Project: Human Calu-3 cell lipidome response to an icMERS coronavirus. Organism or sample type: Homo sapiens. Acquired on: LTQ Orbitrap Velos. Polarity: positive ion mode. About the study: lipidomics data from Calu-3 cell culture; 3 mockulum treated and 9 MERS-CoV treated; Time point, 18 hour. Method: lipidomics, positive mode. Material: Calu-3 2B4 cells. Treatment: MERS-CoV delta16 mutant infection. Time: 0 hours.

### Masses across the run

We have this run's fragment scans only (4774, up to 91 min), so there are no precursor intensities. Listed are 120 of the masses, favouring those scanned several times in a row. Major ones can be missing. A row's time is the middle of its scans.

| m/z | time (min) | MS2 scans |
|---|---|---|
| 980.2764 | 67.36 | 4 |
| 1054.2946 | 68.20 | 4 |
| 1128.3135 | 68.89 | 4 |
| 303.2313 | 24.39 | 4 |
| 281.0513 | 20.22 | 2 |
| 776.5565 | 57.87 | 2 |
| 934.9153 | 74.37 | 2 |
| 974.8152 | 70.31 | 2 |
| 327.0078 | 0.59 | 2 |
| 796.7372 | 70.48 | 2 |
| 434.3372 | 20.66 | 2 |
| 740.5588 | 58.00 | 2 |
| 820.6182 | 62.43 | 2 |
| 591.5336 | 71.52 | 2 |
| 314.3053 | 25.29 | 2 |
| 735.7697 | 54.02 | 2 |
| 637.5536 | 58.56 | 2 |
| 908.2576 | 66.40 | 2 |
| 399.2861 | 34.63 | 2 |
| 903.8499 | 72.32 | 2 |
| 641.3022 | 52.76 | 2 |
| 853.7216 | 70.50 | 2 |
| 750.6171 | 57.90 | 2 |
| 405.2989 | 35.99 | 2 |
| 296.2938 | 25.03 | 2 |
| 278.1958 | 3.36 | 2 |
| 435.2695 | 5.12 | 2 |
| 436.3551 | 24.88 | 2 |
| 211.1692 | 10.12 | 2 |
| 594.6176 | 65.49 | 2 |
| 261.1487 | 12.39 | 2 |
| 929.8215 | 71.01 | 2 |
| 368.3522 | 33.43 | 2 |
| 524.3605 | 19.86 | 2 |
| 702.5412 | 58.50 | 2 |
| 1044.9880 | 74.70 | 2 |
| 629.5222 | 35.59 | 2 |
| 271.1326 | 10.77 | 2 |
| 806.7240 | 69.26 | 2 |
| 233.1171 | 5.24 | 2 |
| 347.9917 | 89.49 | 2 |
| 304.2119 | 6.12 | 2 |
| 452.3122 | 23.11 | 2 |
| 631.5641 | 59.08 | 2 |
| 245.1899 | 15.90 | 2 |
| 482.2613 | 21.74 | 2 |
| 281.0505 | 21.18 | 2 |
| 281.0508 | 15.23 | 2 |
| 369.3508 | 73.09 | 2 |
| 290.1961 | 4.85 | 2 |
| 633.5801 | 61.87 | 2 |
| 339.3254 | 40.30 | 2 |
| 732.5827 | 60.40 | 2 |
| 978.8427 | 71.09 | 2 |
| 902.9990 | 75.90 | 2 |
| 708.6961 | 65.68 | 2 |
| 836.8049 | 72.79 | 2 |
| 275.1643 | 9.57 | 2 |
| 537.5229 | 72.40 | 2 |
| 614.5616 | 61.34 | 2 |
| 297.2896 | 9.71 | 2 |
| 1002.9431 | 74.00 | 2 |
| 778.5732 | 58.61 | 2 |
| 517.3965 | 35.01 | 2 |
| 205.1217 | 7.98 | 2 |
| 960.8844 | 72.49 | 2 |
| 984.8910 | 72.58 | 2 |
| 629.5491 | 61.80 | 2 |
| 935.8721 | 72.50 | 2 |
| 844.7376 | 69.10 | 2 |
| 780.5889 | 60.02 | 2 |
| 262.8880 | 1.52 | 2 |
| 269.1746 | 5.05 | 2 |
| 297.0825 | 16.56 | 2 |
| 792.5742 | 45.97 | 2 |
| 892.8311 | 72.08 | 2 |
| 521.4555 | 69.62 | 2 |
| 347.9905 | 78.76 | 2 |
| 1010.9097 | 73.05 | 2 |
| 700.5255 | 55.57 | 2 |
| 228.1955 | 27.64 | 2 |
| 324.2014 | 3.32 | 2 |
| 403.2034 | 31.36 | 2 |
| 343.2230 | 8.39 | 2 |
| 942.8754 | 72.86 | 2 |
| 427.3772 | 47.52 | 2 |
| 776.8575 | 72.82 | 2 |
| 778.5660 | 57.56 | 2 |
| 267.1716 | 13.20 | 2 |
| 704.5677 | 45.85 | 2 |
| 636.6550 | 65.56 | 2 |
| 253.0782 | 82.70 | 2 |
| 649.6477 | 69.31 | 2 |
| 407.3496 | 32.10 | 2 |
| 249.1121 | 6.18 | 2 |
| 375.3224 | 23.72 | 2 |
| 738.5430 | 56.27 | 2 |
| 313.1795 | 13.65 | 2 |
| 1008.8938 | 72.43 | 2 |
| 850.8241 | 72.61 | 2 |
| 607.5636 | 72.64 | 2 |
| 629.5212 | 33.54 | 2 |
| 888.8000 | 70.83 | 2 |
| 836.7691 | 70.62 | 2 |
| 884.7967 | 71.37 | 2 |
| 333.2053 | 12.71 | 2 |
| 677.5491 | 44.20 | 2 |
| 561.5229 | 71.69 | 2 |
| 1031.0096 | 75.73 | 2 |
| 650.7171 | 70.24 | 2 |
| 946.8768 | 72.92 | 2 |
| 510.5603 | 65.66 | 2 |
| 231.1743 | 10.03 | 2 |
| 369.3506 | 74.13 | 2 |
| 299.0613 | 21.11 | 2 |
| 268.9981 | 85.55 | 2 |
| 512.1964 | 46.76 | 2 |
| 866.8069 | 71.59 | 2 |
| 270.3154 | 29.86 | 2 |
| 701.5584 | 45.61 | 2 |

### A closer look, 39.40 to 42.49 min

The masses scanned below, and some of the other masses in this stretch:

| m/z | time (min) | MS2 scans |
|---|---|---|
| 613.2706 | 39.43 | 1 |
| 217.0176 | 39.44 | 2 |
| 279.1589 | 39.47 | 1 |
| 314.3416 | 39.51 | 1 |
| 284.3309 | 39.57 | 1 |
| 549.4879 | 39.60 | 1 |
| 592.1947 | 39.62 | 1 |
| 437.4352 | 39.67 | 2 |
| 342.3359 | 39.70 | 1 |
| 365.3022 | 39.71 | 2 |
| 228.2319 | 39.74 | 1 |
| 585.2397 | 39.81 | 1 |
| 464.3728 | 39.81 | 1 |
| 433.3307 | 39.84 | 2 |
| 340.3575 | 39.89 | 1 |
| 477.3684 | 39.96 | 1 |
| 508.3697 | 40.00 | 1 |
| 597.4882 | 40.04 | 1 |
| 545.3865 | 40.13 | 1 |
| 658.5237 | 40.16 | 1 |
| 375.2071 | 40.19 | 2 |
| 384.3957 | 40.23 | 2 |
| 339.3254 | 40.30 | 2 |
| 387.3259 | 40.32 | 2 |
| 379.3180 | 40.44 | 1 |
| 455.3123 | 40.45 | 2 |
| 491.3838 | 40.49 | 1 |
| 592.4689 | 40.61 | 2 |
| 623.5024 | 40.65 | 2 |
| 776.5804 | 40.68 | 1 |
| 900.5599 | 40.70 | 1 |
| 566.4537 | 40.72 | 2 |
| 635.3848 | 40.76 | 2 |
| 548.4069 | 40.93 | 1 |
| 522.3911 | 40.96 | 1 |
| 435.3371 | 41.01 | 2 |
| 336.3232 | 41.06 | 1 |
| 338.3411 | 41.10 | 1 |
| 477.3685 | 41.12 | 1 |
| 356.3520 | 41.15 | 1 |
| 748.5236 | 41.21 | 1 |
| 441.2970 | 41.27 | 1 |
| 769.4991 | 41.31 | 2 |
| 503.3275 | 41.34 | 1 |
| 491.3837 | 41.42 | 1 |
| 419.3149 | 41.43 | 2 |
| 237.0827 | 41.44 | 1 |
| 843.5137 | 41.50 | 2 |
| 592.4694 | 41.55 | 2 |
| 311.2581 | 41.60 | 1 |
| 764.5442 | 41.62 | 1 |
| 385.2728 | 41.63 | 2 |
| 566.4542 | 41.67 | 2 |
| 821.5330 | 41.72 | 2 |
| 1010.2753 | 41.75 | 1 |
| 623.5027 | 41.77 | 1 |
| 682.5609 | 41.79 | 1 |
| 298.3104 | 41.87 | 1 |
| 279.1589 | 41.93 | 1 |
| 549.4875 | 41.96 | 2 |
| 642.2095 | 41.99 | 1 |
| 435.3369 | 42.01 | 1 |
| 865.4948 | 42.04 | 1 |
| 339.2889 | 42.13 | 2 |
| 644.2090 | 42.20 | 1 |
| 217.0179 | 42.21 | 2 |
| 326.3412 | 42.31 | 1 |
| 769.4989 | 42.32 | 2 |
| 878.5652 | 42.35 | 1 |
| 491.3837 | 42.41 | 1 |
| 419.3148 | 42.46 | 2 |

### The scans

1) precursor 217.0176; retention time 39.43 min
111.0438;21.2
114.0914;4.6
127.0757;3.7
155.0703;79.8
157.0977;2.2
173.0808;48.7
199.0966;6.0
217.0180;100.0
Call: Fragments with one fitting formula: 111.0438 C6H7O2+.

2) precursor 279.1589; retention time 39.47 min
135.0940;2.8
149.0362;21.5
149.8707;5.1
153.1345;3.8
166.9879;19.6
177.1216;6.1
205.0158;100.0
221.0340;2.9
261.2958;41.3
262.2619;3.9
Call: Composition C16H23O4+; not identified further. This scan alone may not settle the call. Some main peaks are unassigned, so the spectrum may be mixed.

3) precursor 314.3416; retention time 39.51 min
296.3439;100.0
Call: Ion formula probably C20H44NO+. This scan alone may not settle the call.

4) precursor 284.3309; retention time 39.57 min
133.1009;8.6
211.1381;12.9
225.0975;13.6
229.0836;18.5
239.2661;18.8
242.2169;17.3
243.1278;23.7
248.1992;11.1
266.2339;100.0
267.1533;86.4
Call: Ion formula probably C19H42N+.

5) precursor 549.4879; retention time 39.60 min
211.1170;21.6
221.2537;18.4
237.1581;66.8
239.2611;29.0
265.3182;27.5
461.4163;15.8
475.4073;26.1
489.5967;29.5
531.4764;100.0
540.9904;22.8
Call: Ion formula probably C35H65O4+.

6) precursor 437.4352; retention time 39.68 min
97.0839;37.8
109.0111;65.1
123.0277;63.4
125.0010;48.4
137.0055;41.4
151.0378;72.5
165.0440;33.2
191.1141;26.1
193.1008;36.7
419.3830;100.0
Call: Ion formula probably C29H57O2+. This scan alone may not settle the call. Some main peaks are unassigned, so the spectrum may be mixed.

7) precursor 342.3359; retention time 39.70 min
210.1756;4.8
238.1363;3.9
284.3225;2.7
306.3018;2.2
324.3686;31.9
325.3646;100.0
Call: Composition C21H44NO2+; not identified further. This scan alone may not settle the call. Some main peaks are unassigned, so the spectrum may be mixed.

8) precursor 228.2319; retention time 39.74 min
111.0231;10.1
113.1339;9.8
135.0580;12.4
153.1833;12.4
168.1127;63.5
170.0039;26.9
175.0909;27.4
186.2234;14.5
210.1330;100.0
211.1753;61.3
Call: Ion formula probably C14H30NO+. This scan alone may not settle the call. Some main peaks are unassigned, so the spectrum may be mixed.

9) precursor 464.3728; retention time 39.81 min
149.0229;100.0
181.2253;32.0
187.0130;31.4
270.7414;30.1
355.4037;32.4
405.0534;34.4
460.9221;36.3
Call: Composition C28H50NO4+; not identified further.

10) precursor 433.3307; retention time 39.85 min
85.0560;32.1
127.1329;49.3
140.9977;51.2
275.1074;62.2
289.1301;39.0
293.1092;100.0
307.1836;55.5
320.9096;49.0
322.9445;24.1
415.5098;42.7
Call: Ion formula probably C27H45O4+. Some main peaks are unassigned, so the spectrum may be mixed.

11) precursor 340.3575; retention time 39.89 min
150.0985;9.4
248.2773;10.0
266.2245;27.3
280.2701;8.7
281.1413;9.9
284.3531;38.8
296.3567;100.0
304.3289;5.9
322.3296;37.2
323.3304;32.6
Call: Losses from the precursor: NH3 to 323.3304.

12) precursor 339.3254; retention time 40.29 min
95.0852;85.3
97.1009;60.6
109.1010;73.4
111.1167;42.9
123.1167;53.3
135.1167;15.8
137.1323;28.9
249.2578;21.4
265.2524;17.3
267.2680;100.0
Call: Ion C22H43O2+, likely [M+H]+ of C22H42O2; structure open. Confidence 0.70.
Peak assignments: 95.0852 = C7H11+; 97.1009 = C7H13+; 109.1010 = C8H13+; 111.1167 = C8H15+; 123.1167 = C9H15+; 135.1167 = C10H15+; 137.1323 = C10H17+; 249.2578 = C18H33+ (C4H10O2 lost); 265.2524 = C18H33O+ (C4H10O lost); 267.2680 = C18H35O+ (C4H8O lost)

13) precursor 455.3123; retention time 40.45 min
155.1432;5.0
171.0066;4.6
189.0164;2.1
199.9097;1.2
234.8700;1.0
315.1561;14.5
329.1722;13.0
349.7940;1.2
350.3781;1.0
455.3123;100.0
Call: Ion C27H44NaO4+, likely [M+Na]+ of C27H44O4; structure open. Confidence 0.80. Likely class: Benzene and substituted derivatives.
Chance of each structure for C27H44O4 [M+Na]+: 2-O-decyl 1-O-nonyl benzene-1,2-dicarboxylate, CCCCCCCCCCOC(=O)c1ccccc1C(=O)OCCCCCCCCC 0.45; CC(C)CCCCCCCOC(=O)c1ccccc1C(=O)OCCCCCCC(C)C 0.08; 2-O-(8-methylnonyl) 1-O-nonyl benzene-1,2-dicarboxylate, CCCCCCCCCOC(=O)c1ccccc1C(=O)OCCCCCCCC(C)C 0.05; 1-O-decyl 2-O-(7-methyloctyl) benzene-1,2-dicarboxylate, CCCCCCCCCCOC(=O)c1ccccc1C(=O)OCCCCCCC(C)C 0.03; not listed 0.39
Peak assignments: 155.1432 = C10H19O+; 189.0164 = C8H6NaO4+; 315.1561 = C17H24NaO4+ (C10H20 lost); 329.1722 = C18H26NaO4+ (C9H18 lost); 455.3123 = precursor

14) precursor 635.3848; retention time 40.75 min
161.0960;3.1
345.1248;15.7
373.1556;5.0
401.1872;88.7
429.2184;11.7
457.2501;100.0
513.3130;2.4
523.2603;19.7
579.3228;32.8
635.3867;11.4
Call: Ranked ion formulas (unconfirmed): C39H56O5P+ 0.50; C29H55N4O11+ 0.09. If right, neutral C39H55O5P, [M+H]+. If C39H56O5P+: peaks explained: 579.3228 C35H48O5P+, 523.2603 C31H40O5P+, 457.2501 C27H38O4P+, 429.2184 C25H34O4P+, 401.1872 C23H30O4P+, 373.1556 C21H26O4P+, 345.1248 C19H22O4P+. Losses from the precursor: C4H8 to 579.3228.

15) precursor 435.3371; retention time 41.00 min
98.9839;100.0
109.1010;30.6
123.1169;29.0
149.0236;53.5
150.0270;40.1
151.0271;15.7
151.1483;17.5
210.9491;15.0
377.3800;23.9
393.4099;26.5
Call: Fragments with one fitting formula: 151.1483 C11H19+, 123.1169 C9H15+, 109.1010 C8H13+.

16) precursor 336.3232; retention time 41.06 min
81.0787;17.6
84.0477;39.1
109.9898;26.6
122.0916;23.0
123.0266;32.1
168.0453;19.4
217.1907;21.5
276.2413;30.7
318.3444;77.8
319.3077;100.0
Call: Composition C20H43NNaO+; not identified further. This ion alone may not settle the call.

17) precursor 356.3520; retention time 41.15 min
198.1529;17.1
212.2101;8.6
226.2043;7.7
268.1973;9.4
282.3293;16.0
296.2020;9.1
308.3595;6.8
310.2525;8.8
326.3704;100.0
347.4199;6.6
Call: Ion formula probably C22H46NO2+.

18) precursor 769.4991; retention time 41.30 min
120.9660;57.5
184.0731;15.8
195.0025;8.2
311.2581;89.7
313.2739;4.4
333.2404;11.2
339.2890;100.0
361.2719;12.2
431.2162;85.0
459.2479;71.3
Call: Ion formula probably C40H75NaO10P+. Confidence 0.69.
Peak assignments: 195.0025 = C3H9NaO6P+; 311.2581 = C19H35O3+; 313.2739 = C19H37O3+; 333.2404 = C19H34NaO3+; 339.2890 = C21H39O3+; 431.2162 = C19H37NaO7P+; 459.2479 = C21H41NaO7P+

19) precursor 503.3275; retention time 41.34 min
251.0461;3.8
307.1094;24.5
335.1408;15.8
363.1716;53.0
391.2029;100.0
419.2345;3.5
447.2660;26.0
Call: Tentatively bis(2,4-ditert-butylphenyl) ethyl phosphate, CCOP(=O)(Oc1ccc(C(C)(C)C)cc1C(C)(C)C)Oc1ccc(C(C)(C)C)cc1C(C)(C)C (C30H47O4P, [M+H]+). Confidence 0.66.
Chance of each structure for C30H47O4P [M+H]+: bis(2,4-ditert-butylphenyl) ethyl phosphate, CCOP(=O)(Oc1ccc(C(C)(C)C)cc1C(C)(C)C)Oc1ccc(C(C)(C)C)cc1C(C)(C)C 0.66; not listed 0.34
Peak assignments: 307.1094 = C16H20O4P+ (C14H28 lost); 335.1408 = C18H24O4P+ (C12H24 lost); 363.1716 = C20H28O4P+ (C10H20 lost); 391.2029 = C22H32O4P+ (C8H16 lost); 447.2660 = C26H40O4P+ (C4H8 lost)

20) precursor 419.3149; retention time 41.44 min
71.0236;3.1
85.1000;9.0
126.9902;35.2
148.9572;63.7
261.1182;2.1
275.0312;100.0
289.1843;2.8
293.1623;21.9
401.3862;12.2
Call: Composition C26H43O4+; not identified further. This scan alone may not settle the call. Some main peaks are unassigned, so the spectrum may be mixed.

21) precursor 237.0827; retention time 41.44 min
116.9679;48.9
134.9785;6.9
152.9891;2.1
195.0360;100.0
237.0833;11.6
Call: Likely inorganic or metal-containing ion. Confidence 0.93.

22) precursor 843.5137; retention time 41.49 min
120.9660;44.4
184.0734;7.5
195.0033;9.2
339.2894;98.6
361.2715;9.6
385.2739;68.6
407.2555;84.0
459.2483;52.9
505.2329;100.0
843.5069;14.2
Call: Ion formula probably C46H77NaO10P+.
Peak assignments: 195.0033 = C3H9NaO6P+; 339.2894 = C21H39O3+; 361.2715 = C21H38NaO3+; 385.2739 = C25H37O3+; 843.5069 = precursor

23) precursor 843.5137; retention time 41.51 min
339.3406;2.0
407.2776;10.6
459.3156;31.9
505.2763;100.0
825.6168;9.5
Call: Ion formula probably C46H77NaO10P+. This scan alone may not settle the call.

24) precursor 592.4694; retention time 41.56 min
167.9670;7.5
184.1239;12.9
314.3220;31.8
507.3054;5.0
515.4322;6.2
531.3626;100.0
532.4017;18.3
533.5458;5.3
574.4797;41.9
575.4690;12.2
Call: Composition C32H67NO6P+; not identified further. This scan alone may not settle the call. Some main peaks are unassigned, so the spectrum may be mixed.

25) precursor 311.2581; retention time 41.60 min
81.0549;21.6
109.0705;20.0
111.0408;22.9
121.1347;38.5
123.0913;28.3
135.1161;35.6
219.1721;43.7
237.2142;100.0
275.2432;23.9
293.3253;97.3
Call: Composition C19H35O3+; not identified further. This scan alone may not settle the call. Some main peaks are unassigned, so the spectrum may be mixed.

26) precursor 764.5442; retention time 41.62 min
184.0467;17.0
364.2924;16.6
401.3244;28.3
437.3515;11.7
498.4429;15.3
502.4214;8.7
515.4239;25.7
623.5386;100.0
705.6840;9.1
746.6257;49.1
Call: Ion formula probably C40H79NO10P+.
Peak assignments: 401.3244 = C23H45O5+; 437.3515 = C26H47NO4+•; 515.4239 = C30H60O4P+; 623.5386 = C35H76O6P+ (C5H3NO4 lost)

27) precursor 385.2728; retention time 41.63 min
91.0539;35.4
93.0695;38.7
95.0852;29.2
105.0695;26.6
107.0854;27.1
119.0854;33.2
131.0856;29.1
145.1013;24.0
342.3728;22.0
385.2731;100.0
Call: Composition C25H37O3+; not identified further. Confidence 1.00.
Peak assignments: 91.0539 = C7H7+; 93.0695 = C7H9+; 95.0852 = C7H11+; 105.0695 = C8H9+; 107.0854 = C8H11+; 119.0854 = C9H11+; 131.0856 = C10H11+; 145.1013 = C11H13+; 385.2731 = precursor

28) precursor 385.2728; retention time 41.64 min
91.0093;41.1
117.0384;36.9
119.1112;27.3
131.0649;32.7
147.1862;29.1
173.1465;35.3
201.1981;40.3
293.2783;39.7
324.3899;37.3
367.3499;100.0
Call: Composition C25H37O3+; not identified further. This scan alone may not settle the call. Some main peaks are unassigned, so the spectrum may be mixed.

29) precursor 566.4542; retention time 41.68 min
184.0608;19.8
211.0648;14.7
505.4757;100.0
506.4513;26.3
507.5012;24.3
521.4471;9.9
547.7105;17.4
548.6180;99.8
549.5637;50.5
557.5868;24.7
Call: Composition C30H65NO6P+; not identified further. This scan alone may not settle the call. Some main peaks are unassigned, so the spectrum may be mixed.

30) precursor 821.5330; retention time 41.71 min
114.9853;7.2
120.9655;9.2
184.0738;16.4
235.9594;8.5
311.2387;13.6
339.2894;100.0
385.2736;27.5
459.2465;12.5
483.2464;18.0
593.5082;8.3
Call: Ion formula probably C46H78O10P+. This scan alone may not settle the call. Confidence 0.79.
Peak assignments: 339.2894 = C21H39O3+; 385.2736 = C25H37O3+; 593.5082 = C44H65+

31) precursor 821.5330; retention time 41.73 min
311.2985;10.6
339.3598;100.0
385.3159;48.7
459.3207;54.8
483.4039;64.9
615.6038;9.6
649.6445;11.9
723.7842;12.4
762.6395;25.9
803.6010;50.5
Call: Ion formula probably C46H78O10P+. This scan alone may not settle the call.

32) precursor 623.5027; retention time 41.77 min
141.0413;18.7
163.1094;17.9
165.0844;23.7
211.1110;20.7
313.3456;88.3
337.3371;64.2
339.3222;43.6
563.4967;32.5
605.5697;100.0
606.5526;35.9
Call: Composition C41H67O4+; not identified further. This scan alone may not settle the call. Some main peaks are unassigned, so the spectrum may be mixed.

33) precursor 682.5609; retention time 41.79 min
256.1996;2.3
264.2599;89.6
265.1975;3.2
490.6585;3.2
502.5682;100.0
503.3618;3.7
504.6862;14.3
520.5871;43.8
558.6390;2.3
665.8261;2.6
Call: Composition C40H76NO7+; not identified further. This scan alone may not settle the call. Some main peaks are unassigned, so the spectrum may be mixed.

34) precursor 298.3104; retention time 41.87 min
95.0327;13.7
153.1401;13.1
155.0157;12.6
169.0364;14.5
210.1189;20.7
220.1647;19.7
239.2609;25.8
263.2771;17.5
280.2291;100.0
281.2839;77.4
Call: Ion formula probably C19H40NO+.

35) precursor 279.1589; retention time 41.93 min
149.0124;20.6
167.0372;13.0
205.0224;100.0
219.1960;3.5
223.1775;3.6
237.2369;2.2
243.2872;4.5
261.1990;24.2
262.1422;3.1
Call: Composition C16H23O4+; not identified further. This scan alone may not settle the call. Some main peaks are unassigned, so the spectrum may be mixed.

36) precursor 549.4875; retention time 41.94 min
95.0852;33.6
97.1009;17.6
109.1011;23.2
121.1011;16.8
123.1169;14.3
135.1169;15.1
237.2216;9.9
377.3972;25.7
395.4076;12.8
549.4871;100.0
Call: Ion C35H65O4+, likely [M+H-H2O]+ of C35H66O5; structure open. Confidence 0.90. Likely class: Glycerolipids.
Peak assignments: 95.0852 = C7H11+; 97.1009 = C7H13+; 109.1011 = C8H13+; 121.1011 = C9H13+; 123.1169 = C9H15+; 135.1169 = C10H15+; 237.2216 = C16H29O+; 549.4871 = precursor

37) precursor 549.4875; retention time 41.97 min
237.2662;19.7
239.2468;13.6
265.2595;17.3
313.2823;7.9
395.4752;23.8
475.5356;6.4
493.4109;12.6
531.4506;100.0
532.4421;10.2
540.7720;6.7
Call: Composition C35H65O4+; not identified further. This scan alone may not settle the call. Some main peaks are unassigned, so the spectrum may be mixed.

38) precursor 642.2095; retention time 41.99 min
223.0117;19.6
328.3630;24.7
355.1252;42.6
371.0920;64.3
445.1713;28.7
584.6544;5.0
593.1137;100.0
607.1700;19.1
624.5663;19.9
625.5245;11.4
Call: Likely siloxane background ion. This scan alone may not settle the call. Confidence 0.93.

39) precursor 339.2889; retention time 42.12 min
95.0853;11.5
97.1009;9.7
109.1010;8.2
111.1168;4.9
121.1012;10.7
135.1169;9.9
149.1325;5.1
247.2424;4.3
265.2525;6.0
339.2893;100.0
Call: Ion C21H39O3+, likely [M+H-H2O]+ of C21H40O4; structure open. Confidence 0.84.
Peak assignments: 95.0853 = C7H11+; 97.1009 = C7H13+; 109.1010 = C8H13+; 111.1168 = C8H15+; 121.1012 = C9H13+; 135.1169 = C10H15+; 149.1325 = C11H17+ (C10H22O3 lost); 247.2424 = C18H31+ (C3H8O3 lost); 265.2525 = C18H33O+ (C3H6O2 lost); 339.2893 = precursor

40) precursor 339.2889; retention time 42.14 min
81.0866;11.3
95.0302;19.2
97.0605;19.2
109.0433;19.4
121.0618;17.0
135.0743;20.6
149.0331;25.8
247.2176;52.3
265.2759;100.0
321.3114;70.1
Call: Composition C21H39O3+; not identified further. This scan alone may not settle the call. Some main peaks are unassigned, so the spectrum may be mixed.

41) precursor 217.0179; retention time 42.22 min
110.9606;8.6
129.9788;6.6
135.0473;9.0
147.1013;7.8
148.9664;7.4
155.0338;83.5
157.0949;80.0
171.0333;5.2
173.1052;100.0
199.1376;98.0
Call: Fragments with one fitting formula: 155.0338 C7H7O4+.

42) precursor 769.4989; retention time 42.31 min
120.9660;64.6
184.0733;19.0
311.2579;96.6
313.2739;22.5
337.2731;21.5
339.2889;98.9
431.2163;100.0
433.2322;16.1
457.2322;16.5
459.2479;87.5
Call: Ion formula probably C40H75NaO10P+. Confidence 0.69.
Peak assignments: 311.2579 = C19H35O3+; 313.2739 = C19H37O3+; 337.2731 = C21H37O3+; 339.2889 = C21H39O3+; 431.2163 = C19H37NaO7P+; 433.2322 = C19H39NaO7P+; 457.2322 = C21H39NaO7P+; 459.2479 = C21H41NaO7P+

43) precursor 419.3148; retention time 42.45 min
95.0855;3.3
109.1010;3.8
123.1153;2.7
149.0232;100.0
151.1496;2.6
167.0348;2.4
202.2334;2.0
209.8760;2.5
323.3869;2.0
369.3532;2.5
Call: Ion C26H43O4+, likely [M+H]+ of C26H42O4; structure open. Confidence 0.88.
Peak assignments: 149.0232 = C8H5O3+

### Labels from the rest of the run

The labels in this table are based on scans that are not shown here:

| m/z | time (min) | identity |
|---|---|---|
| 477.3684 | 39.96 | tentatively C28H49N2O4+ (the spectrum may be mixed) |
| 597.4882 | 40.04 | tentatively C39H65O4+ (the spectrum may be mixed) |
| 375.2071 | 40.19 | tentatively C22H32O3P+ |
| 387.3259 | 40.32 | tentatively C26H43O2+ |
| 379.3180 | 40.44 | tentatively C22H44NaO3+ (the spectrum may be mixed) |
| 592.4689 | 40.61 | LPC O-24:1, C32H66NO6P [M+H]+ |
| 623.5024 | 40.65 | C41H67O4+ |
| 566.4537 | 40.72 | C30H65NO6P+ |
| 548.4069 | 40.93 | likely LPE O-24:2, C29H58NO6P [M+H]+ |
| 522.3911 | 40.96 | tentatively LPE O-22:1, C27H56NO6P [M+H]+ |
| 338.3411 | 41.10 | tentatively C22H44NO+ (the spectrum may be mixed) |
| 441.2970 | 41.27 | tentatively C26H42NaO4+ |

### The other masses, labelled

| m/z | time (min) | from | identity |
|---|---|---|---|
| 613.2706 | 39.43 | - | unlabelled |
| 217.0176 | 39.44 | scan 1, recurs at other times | unlabelled (perhaps background, or a peak's tail) |
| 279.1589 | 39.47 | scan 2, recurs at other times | probably C16H23O4+ (the spectrum may be mixed) (perhaps background, or a peak's tail) |
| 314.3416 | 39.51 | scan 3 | tentatively C20H44NO+ |
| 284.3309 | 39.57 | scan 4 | tentatively C19H42N+ |
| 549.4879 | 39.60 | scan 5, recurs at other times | tentatively C35H65O4+ (perhaps background, or a peak's tail) |
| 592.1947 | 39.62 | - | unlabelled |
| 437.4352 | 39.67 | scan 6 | tentatively C29H57O2+ (the spectrum may be mixed) |
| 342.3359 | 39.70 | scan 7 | probably C21H44NO2+ (the spectrum may be mixed) |
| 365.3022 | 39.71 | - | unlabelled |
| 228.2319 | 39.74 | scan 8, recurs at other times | tentatively C14H30NO+ (the spectrum may be mixed) (perhaps background, or a peak's tail) |
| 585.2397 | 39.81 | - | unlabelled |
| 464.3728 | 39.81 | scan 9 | probably C28H50NO4+ |
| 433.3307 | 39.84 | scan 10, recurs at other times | tentatively C27H45O4+ (the spectrum may be mixed) (perhaps background, or a peak's tail) |
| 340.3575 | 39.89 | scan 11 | unlabelled |
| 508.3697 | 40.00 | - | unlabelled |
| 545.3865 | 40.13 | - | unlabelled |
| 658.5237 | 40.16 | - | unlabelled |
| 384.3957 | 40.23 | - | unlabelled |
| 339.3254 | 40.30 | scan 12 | probably C22H42O2 [M+H]+ |
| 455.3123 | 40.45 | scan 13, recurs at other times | probably C27H44O4 [M+Na]+ (perhaps background, or a peak's tail) |
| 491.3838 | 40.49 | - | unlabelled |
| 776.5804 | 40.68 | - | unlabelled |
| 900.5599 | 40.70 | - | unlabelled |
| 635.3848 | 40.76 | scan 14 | unlabelled |
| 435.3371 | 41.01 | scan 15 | unlabelled |
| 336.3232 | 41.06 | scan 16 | probably C20H43NNaO+ |
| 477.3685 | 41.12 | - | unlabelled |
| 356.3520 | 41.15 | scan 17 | tentatively C22H46NO2+ |
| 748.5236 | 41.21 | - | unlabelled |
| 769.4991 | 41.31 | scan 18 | tentatively C40H75NaO10P+ |
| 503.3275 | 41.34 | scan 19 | tentatively bis(2,4-ditert-butylphenyl) ethyl phosphate, C30H47O4P [M+H]+, usually a lab contaminant |
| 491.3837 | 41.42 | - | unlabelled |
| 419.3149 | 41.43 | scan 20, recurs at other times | probably C26H43O4+ (the spectrum may be mixed) (perhaps background, or a peak's tail) |
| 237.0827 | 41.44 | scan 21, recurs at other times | probably an inorganic or metal-containing ion (perhaps background, or a peak's tail) |
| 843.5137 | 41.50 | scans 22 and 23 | tentatively C46H77NaO10P+ |
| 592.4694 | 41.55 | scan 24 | probably C32H67NO6P+ (the spectrum may be mixed) |
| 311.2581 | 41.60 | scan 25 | probably C19H35O3+ (the spectrum may be mixed) |
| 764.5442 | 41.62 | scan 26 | tentatively C40H79NO10P+ |
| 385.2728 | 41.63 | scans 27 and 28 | C25H37O3+ |
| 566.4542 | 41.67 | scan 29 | probably C30H65NO6P+ (the spectrum may be mixed) |
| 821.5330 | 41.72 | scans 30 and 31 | tentatively C46H78O10P+ |
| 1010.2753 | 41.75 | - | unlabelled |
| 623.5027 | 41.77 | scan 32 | probably C41H67O4+ (the spectrum may be mixed) |
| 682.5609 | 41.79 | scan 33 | probably C40H76NO7+ (the spectrum may be mixed) |
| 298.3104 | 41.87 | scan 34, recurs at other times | tentatively C19H40NO+ (perhaps background, or a peak's tail) |
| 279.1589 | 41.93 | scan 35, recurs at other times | probably C16H23O4+ (the spectrum may be mixed) (perhaps background, or a peak's tail) |
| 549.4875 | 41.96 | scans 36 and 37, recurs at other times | probably C35H66O5 [M+H-H2O]+ (perhaps background, or a peak's tail) |
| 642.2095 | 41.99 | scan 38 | probably a siloxane background ion |
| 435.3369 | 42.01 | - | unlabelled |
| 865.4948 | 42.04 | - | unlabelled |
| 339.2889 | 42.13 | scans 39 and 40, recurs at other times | probably C21H40O4 [M+H-H2O]+ (perhaps background, or a peak's tail) |
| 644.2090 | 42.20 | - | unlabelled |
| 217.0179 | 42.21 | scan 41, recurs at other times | unlabelled (perhaps background, or a peak's tail) |
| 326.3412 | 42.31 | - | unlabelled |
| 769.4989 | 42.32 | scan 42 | tentatively C40H75NaO10P+ |
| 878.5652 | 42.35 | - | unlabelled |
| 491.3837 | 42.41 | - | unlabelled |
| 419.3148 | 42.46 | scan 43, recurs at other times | probably C26H42O4 [M+H]+ (perhaps background, or a peak's tail) |